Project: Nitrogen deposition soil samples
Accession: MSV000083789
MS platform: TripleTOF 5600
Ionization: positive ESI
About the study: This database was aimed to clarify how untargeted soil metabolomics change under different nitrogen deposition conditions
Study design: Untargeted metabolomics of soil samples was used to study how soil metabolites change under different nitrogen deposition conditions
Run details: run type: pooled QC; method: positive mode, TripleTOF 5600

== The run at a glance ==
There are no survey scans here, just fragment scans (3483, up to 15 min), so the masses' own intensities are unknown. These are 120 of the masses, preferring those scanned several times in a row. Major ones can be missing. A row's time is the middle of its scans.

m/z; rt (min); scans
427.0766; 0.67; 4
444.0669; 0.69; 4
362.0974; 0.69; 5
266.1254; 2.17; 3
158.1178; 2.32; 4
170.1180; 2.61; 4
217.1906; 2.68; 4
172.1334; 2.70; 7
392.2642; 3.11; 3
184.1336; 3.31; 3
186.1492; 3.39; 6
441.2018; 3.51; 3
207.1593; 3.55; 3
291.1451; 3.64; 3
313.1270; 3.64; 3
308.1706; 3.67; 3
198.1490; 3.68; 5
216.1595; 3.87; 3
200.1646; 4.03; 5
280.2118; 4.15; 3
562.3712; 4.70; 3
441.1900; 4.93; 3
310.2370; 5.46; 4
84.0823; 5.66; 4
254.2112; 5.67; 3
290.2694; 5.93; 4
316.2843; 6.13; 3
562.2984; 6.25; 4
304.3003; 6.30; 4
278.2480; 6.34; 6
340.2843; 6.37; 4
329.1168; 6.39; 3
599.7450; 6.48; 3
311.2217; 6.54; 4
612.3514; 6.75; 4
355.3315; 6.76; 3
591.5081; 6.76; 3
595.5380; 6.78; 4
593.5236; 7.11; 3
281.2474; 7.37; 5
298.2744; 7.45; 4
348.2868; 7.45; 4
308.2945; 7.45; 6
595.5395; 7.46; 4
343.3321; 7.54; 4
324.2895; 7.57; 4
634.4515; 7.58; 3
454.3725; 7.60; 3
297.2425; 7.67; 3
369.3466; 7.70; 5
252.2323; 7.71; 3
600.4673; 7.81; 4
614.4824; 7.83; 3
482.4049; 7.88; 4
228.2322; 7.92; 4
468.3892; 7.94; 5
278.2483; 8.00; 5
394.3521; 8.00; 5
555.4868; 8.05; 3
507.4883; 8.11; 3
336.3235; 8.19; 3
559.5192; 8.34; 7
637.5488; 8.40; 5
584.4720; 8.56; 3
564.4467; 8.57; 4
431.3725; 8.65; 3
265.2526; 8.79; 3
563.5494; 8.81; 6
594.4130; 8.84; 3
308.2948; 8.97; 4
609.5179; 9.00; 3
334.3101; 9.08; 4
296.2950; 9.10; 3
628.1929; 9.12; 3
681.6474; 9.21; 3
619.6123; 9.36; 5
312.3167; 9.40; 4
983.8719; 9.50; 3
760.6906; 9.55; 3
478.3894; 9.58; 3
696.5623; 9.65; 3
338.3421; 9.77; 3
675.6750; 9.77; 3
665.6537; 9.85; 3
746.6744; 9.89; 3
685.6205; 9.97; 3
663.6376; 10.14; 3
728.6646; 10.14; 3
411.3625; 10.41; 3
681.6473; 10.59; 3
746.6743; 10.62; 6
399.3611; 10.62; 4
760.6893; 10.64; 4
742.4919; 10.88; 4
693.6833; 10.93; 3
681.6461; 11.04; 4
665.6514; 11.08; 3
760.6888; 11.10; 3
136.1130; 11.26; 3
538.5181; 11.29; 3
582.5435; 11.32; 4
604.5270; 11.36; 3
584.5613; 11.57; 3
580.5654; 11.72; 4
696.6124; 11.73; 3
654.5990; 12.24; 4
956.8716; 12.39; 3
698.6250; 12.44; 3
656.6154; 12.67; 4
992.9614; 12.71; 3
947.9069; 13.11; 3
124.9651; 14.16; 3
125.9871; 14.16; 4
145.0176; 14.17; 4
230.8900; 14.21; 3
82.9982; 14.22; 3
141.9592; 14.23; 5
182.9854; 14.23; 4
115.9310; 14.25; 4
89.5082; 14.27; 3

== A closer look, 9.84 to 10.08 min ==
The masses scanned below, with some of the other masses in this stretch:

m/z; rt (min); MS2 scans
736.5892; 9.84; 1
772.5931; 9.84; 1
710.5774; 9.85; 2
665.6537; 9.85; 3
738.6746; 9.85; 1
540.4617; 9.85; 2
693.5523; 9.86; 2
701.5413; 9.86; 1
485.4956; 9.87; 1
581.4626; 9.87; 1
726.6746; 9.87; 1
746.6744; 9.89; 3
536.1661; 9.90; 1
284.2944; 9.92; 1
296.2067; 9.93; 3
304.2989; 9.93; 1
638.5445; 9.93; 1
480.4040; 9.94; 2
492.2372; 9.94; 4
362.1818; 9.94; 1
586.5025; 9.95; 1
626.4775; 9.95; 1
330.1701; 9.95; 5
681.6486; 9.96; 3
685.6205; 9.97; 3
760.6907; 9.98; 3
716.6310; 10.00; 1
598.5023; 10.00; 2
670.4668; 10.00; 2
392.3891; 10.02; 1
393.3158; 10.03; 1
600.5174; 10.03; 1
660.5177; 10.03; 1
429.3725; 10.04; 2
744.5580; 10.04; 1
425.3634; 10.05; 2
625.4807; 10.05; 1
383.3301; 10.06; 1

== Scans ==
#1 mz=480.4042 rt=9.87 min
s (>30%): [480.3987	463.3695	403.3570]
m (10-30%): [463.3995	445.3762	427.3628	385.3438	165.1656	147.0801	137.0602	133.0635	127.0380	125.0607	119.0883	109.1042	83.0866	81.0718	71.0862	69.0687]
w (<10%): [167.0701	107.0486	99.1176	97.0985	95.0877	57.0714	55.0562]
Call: Ion formula probably C29H54NO4+. A better scan would help confirm this.
Peak assignments:
  55.0562 = C4H7+
  57.0714 = C4H9+
  69.0687 = C5H9+
  71.0862 = C5H11+
  81.0718 = C6H9+
  83.0866 = C6H11+
  99.1176 = C7H15+
  107.0486 = C7H7O+
  125.0607 = C7H9O2+
  127.0380 = C6H7O3+
  133.0635 = C9H9O+
  137.0602 = C8H9O2+
  147.0801 = C10H11O+
  165.1656 = C12H21+
  167.0701 = C9H11O3+
  385.3438 = C27H45O+
  403.3570 = C27H47O2+
  427.3628 = C29H47O2+

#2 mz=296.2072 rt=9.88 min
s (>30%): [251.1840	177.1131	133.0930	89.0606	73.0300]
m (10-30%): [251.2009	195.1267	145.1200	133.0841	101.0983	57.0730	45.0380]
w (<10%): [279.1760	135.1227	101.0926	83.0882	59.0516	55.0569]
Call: Composition C13H30NO6+; not identified further.
Peak assignments:
  73.0300 = C3H5O2+
  89.0606 = C4H9O2+
  101.0983 = C6H13O+
  177.1131 = C8H17O4+
  251.1840 = C12H27O5+

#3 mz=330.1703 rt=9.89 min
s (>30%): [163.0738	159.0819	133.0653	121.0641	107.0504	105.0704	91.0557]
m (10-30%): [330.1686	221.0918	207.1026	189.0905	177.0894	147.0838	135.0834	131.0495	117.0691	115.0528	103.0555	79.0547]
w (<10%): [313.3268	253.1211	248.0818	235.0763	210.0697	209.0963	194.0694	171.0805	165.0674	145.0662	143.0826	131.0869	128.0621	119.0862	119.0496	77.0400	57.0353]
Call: Tentatively c1cc(OCC2CO2)ccc1Cc1ccc(OCC2CO2)cc1 or a related isomer (C19H20O4, [M+NH4]+). Likely class: Benzene and substituted derivatives.
Structure candidates for C19H20O4 [M+NH4]+, most likely first:
  c1cc(OCC2CO2)ccc1Cc1ccc(OCC2CO2)cc1: 0.30
  c1ccc(OCC2CO2)c(Cc2ccccc2OCC2CO2)c1: 0.12
  c1ccc(OCC2CO2)c(Cc2ccc(OCC3CO3)cc2)c1: 0.07
  something else: 0.51
Peak assignments:
  77.0400 = C6H5+
  79.0547 = C6H7+
  91.0557 = C7H7+
  103.0555 = C8H7+
  105.0704 = C8H9+
  107.0504 = C7H7O+
  115.0528 = C9H7+
  117.0691 = C9H9+
  119.0496 = C8H7O+
  119.0862 = C9H11+
  121.0641 = C8H9O+
  131.0495 = C9H7O+
  131.0869 = C10H11+
  133.0653 = C9H9O+
  145.0662 = C10H9O+
  159.0819 = C11H11O+
  171.0805 = C12H11O+
  189.0905 = C12H13O2+
  207.1026 = C12H15O3+
  209.0963 = C15H13O+
  235.0763 = C16H11O2+
  253.1211 = C17H17O2+
  330.1686 = C19H24NO4+ (precursor)

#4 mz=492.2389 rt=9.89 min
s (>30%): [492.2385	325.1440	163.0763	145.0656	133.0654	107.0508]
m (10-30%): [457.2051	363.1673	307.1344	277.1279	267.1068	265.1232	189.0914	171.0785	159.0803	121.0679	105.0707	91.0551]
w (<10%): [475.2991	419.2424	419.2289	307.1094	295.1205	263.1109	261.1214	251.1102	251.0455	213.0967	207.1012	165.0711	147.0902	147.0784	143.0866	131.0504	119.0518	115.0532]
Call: Composition C29H34NO6+; not identified further.
Peak assignments:
  91.0551 = C7H7+
  105.0707 = C8H9+
  107.0508 = C7H7O+
  115.0532 = C9H7+
  131.0504 = C9H7O+
  133.0654 = C9H9O+
  143.0866 = C11H11+
  145.0656 = C10H9O+
  159.0803 = C11H11O+
  163.0763 = C10H11O2+
  165.0711 = C13H9+
  189.0914 = C12H13O2+
  207.1012 = C12H15O3+
  251.1102 = C17H15O2+
  265.1232 = C18H17O2+
  295.1205 = C15H19O6+
  307.1344 = C20H19O3+
  325.1440 = C20H21O4+
  457.2051 = C29H29O5+
  492.2385 = C29H34NO6+ (precursor)

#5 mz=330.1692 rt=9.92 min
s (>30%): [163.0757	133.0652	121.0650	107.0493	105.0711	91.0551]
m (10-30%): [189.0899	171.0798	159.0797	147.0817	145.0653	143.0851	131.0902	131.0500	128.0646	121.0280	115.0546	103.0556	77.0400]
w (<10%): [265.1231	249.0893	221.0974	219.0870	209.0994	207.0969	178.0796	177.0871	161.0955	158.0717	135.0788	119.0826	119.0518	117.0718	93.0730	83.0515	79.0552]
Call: Tentatively c1cc(OCC2CO2)ccc1Cc1ccc(OCC2CO2)cc1 or a related isomer (C19H20O4, [M+NH4]+). Likely class: Benzene and substituted derivatives.
Structure candidates for C19H20O4 [M+NH4]+, most likely first:
  c1cc(OCC2CO2)ccc1Cc1ccc(OCC2CO2)cc1: 0.30
  c1ccc(OCC2CO2)c(Cc2ccccc2OCC2CO2)c1: 0.12
  c1ccc(OCC2CO2)c(Cc2ccc(OCC3CO3)cc2)c1: 0.07
  something else: 0.51
Peak assignments:
  77.0400 = C6H5+
  79.0552 = C6H7+
  91.0551 = C7H7+
  103.0556 = C8H7+
  105.0711 = C8H9+
  107.0493 = C7H7O+
  115.0546 = C9H7+
  117.0718 = C9H9+
  121.0280 = C7H5O2+
  121.0650 = C8H9O+
  131.0500 = C9H7O+
  133.0652 = C9H9O+
  143.0851 = C11H11+
  145.0653 = C10H9O+
  147.0817 = C10H11O+
  159.0797 = C11H11O+
  163.0757 = C10H11O2+
  171.0798 = C12H11O+
  189.0899 = C12H13O2+
  221.0974 = C16H13O+
  249.0893 = C17H13O2+
  265.1231 = C18H17O2+

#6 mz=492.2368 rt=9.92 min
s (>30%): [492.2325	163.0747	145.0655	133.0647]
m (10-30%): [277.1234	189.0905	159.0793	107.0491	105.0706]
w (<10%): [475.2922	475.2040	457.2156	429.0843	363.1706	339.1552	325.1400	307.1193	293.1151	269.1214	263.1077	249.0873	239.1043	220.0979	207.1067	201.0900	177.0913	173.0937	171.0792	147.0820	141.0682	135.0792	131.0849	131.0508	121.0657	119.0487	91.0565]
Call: Candidate ion formulas, none certain: C29H34NO6+ 0.42.

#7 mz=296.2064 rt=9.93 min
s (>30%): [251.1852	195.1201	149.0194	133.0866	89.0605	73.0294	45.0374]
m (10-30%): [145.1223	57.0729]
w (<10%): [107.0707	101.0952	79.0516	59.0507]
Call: C13H30NO6+; most likely C13H26O6 as [M+NH4]+. No structure assigned.
Structure candidates for C13H26O6 [M+NH4]+, most likely first:
  CCCCOCCOCCOCCOCCOC=O (in silico): 0.22
  something else: 0.78
Peak assignments:
  59.0507 = C3H7O+
  73.0294 = C3H5O2+
  89.0605 = C4H9O2+
  101.0952 = C6H13O+
  107.0707 = C4H11O3+
  133.0866 = C6H13O3+
  145.1223 = C8H17O2+
  251.1852 = C12H27O5+

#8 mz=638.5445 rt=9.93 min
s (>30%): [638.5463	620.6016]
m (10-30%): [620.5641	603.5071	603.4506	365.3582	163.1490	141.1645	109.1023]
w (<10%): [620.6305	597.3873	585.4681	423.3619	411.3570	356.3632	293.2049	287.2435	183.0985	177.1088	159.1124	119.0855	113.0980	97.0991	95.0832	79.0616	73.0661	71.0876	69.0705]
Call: Neutral losses: H2O + NH3 to 603.5071. Small ions: 141.1645 C10H21+, 113.0980 C7H13O+, 109.1023 C8H13+, 71.0876 C5H11+, 69.0705 C5H9+.

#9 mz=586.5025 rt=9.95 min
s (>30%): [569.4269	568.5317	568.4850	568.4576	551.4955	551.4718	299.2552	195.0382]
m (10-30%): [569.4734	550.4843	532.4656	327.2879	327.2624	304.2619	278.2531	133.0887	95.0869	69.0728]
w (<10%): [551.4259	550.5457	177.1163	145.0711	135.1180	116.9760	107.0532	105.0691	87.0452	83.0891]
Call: Neutral losses: NH3 to 569.4734, H2O + NH3 to 551.4718, 2 H2O to 550.4843. Small ions: 135.1180 C10H15+, 95.0869 C7H11+, 87.0452 C4H7O2+.

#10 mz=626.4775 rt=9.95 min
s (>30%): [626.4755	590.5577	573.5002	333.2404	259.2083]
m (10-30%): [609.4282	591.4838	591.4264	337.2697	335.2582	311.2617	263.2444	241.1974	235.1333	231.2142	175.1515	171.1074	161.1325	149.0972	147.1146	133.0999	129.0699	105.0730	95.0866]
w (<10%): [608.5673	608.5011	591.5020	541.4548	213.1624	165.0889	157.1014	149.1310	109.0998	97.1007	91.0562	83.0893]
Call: Ion formula probably C39H64NO5+.
Peak assignments:
  91.0562 = C7H7+
  95.0866 = C7H11+
  97.1007 = C7H13+
  109.0998 = C8H13+
  129.0699 = C10H9+
  133.0999 = C10H13+
  149.0972 = C10H13O+
  157.1014 = C12H13+
  161.1325 = C12H17+
  213.1624 = C16H21+
  235.1333 = C14H19O3+
  241.1974 = C18H25+
  259.2083 = C18H27O+
  333.2404 = C21H33O3+
  335.2582 = C21H35O3+
  626.4755 = C39H64NO5+ (precursor)

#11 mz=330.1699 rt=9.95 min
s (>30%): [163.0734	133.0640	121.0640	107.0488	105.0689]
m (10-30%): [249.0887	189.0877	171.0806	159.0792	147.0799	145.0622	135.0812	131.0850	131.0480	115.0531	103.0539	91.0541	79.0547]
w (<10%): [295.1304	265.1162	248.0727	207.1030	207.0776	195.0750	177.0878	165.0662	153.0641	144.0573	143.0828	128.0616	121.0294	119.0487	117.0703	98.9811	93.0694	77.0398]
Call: Tentatively c1cc(OCC2CO2)ccc1Cc1ccc(OCC2CO2)cc1 or a related isomer (C19H20O4, [M+NH4]+). Likely class: Benzene and substituted derivatives.
Structure candidates for C19H20O4 [M+NH4]+, most likely first:
  c1cc(OCC2CO2)ccc1Cc1ccc(OCC2CO2)cc1: 0.30
  c1ccc(OCC2CO2)c(Cc2ccccc2OCC2CO2)c1: 0.12
  c1ccc(OCC2CO2)c(Cc2ccc(OCC3CO3)cc2)c1: 0.07
  something else: 0.51
Peak assignments:
  77.0398 = C6H5+
  79.0547 = C6H7+
  91.0541 = C7H7+
  93.0694 = C7H9+
  103.0539 = C8H7+
  105.0689 = C8H9+
  107.0488 = C7H7O+
  115.0531 = C9H7+
  117.0703 = C9H9+
  119.0487 = C8H7O+
  121.0294 = C7H5O2+
  121.0640 = C8H9O+
  131.0480 = C9H7O+
  131.0850 = C10H11+
  133.0640 = C9H9O+
  135.0812 = C9H11O+
  147.0799 = C10H11O+
  159.0792 = C11H11O+
  171.0806 = C12H11O+
  207.1030 = C12H15O3+

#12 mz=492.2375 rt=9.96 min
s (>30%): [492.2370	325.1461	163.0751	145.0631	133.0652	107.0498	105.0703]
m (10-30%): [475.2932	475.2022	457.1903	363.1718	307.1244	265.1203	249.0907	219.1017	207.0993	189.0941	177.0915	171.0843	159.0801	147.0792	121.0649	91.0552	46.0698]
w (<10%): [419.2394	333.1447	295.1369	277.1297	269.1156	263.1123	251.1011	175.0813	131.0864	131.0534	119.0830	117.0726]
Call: C29H34NO6+; most likely C29H30O6 as [M+NH4]+. No structure assigned.
Structure candidates for C29H30O6 [M+NH4]+, most likely first:
  c1ccc(OCC2CO2)c(Cc2cccc(Cc3ccccc3OCC3CO3)c2OCC2CO2)c1: 0.09
  CC(c1ccc(OCC2CO2)cc1)(c1ccc(OCC2CO2)cc1)c1ccc(OCC2CO2)cc1: 0.06
  c1cc(OCC2CO2)ccc1Cc1ccc(Cc2ccc(OCC3CO3)cc2)c(OCC2CO2)c1: 0.04
  something else: 0.81
Peak assignments:
  91.0552 = C7H7+
  105.0703 = C8H9+
  107.0498 = C7H7O+
  121.0649 = C8H9O+
  131.0864 = C10H11+
  133.0652 = C9H9O+
  147.0792 = C10H11O+
  159.0801 = C11H11O+
  163.0751 = C10H11O2+
  177.0915 = C11H13O2+
  219.1017 = C13H15O3+
  249.0907 = C17H13O2+
  265.1203 = C18H17O2+
  269.1156 = C17H17O3+
  325.1461 = C20H21O4+
  363.1718 = C27H23O+
  492.2370 = C29H34NO6+ (precursor)

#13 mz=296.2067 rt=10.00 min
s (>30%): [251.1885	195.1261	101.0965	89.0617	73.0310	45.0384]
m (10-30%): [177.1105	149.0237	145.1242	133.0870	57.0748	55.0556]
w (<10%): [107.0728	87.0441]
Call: Composition C13H30NO6+; not identified further.
Peak assignments:
  55.0556 = C4H7+
  87.0441 = C4H7O2+
  89.0617 = C4H9O2+
  101.0965 = C6H13O+
  133.0870 = C6H13O3+
  145.1242 = C8H17O2+
  177.1105 = C8H17O4+
  251.1885 = C12H27O5+

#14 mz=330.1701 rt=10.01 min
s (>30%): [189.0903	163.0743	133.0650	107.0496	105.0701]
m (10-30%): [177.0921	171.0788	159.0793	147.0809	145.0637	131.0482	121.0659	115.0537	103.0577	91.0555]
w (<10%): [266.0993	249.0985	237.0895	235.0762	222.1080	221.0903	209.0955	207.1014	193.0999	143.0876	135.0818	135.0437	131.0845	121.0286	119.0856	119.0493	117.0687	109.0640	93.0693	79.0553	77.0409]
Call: Formula C19H20O4, ion [M+NH4]+. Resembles 2,2`-{Methylenebis[(4,1-phenylene)oxymethylene]}bis(oxirane) (c1cc(OCC2CO2)ccc1Cc1ccc(OCC2CO2)cc1) but not peak for peak; possibly an isomer.
Peak assignments:
  79.0553 = C6H7+
  91.0555 = C7H7+
  93.0693 = C7H9+
  107.0496 = C7H7O+
  115.0537 = C9H7+
  117.0687 = C9H9+
  119.0856 = C9H11+
  121.0659 = C8H9O+
  133.0650 = C9H9O+
  143.0876 = C11H11+
  145.0637 = C10H9O+
  147.0809 = C10H11O+
  159.0793 = C11H11O+
  163.0743 = C10H11O2+
  189.0903 = C12H13O2+
  235.0762 = C16H11O2+
  237.0895 = C16H13O2+

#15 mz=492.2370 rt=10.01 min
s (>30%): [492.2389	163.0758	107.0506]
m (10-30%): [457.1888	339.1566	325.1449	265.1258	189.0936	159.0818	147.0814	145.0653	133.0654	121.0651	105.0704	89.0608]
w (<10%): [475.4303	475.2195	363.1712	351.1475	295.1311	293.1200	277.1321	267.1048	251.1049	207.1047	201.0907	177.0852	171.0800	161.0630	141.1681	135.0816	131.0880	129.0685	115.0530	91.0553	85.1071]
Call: C29H34NO6+; most likely C29H30O6 as [M+NH4]+. No structure assigned.
Structure candidates for C29H30O6 [M+NH4]+, most likely first:
  c1ccc(OCC2CO2)c(Cc2cccc(Cc3ccccc3OCC3CO3)c2OCC2CO2)c1: 0.09
  CC(c1ccc(OCC2CO2)cc1)(c1ccc(OCC2CO2)cc1)c1ccc(OCC2CO2)cc1: 0.06
  c1cc(OCC2CO2)ccc1Cc1ccc(Cc2ccc(OCC3CO3)cc2)c(OCC2CO2)c1: 0.04
  something else: 0.81
Peak assignments:
  91.0553 = C7H7+
  105.0704 = C8H9+
  107.0506 = C7H7O+
  115.0530 = C9H7+
  121.0651 = C8H9O+
  129.0685 = C10H9+
  133.0654 = C9H9O+
  135.0816 = C9H11O+
  145.0653 = C10H9O+
  147.0814 = C10H11O+
  159.0818 = C11H11O+
  163.0758 = C10H11O2+
  171.0800 = C12H11O+
  189.0936 = C12H13O2+
  201.0907 = C13H13O2+
  251.1049 = C17H15O2+
  265.1258 = C18H17O2+
  293.1200 = C19H17O3+
  295.1311 = C19H19O3+
  325.1449 = C20H21O4+
  339.1566 = C21H23O4+
  363.1712 = C27H23O+
  492.2389 = C29H34NO6+ (precursor)

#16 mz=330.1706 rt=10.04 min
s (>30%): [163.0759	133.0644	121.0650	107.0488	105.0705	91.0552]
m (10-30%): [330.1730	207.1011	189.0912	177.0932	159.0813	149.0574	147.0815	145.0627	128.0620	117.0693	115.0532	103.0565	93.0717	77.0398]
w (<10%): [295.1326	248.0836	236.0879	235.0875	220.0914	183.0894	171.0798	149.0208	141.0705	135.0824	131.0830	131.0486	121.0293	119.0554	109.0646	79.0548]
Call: Level 3: C19H20O4 | [M+NH4]+ | 2,2`-{Methylenebis[(4,1-phenylene)oxymethylene]}bis(oxirane) or isomer | c1cc(Cc2ccc(OCC3CO3)cc2)ccc1OCC1CO1.
Peak assignments:
  77.0398 = C6H5+
  79.0548 = C6H7+
  91.0552 = C7H7+
  93.0717 = C7H9+
  107.0488 = C7H7O+
  115.0532 = C9H7+
  117.0693 = C9H9+
  121.0650 = C8H9O+
  133.0644 = C9H9O+
  141.0705 = C11H9+
  147.0815 = C10H11O+
  159.0813 = C11H11O+
  163.0759 = C10H11O2+
  171.0798 = C12H11O+
  189.0912 = C12H13O2+
  330.1730 = C19H24NO4+ (precursor)

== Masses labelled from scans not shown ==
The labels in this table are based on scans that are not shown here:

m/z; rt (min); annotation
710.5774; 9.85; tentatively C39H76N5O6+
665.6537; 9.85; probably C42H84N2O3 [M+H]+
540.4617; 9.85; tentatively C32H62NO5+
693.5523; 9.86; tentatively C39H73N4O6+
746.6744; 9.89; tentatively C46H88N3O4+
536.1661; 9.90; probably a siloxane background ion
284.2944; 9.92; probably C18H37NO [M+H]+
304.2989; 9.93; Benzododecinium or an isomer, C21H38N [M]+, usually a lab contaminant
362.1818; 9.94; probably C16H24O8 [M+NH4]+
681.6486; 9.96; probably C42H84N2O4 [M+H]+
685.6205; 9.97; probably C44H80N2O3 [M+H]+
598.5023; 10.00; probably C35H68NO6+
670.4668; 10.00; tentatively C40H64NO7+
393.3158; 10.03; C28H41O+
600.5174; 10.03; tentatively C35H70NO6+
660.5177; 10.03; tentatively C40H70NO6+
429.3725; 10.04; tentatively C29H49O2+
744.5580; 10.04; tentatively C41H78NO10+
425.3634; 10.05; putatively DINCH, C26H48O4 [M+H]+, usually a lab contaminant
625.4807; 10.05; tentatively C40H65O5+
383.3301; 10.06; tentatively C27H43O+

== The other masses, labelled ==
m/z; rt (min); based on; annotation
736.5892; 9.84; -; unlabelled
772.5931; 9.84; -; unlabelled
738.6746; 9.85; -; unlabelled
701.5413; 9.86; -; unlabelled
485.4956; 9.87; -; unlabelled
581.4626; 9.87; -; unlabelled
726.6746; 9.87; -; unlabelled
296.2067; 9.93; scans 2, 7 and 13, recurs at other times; probably C13H26O6 [M+NH4]+ (perhaps background, or a peak's tail)
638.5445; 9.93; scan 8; unlabelled
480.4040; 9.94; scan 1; tentatively C29H54NO4+
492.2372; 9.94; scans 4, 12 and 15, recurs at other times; probably C29H30O6 [M+NH4]+ (perhaps background, or a peak's tail)
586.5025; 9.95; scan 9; unlabelled
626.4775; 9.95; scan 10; tentatively C39H64NO5+
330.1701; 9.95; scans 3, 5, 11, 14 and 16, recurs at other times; tentatively c1cc(OCC2CO2)ccc1Cc1ccc(OCC2CO2)cc1 or an isomer, C19H20O4 [M+NH4]+, usually a lab contaminant (perhaps background, or a peak's tail)
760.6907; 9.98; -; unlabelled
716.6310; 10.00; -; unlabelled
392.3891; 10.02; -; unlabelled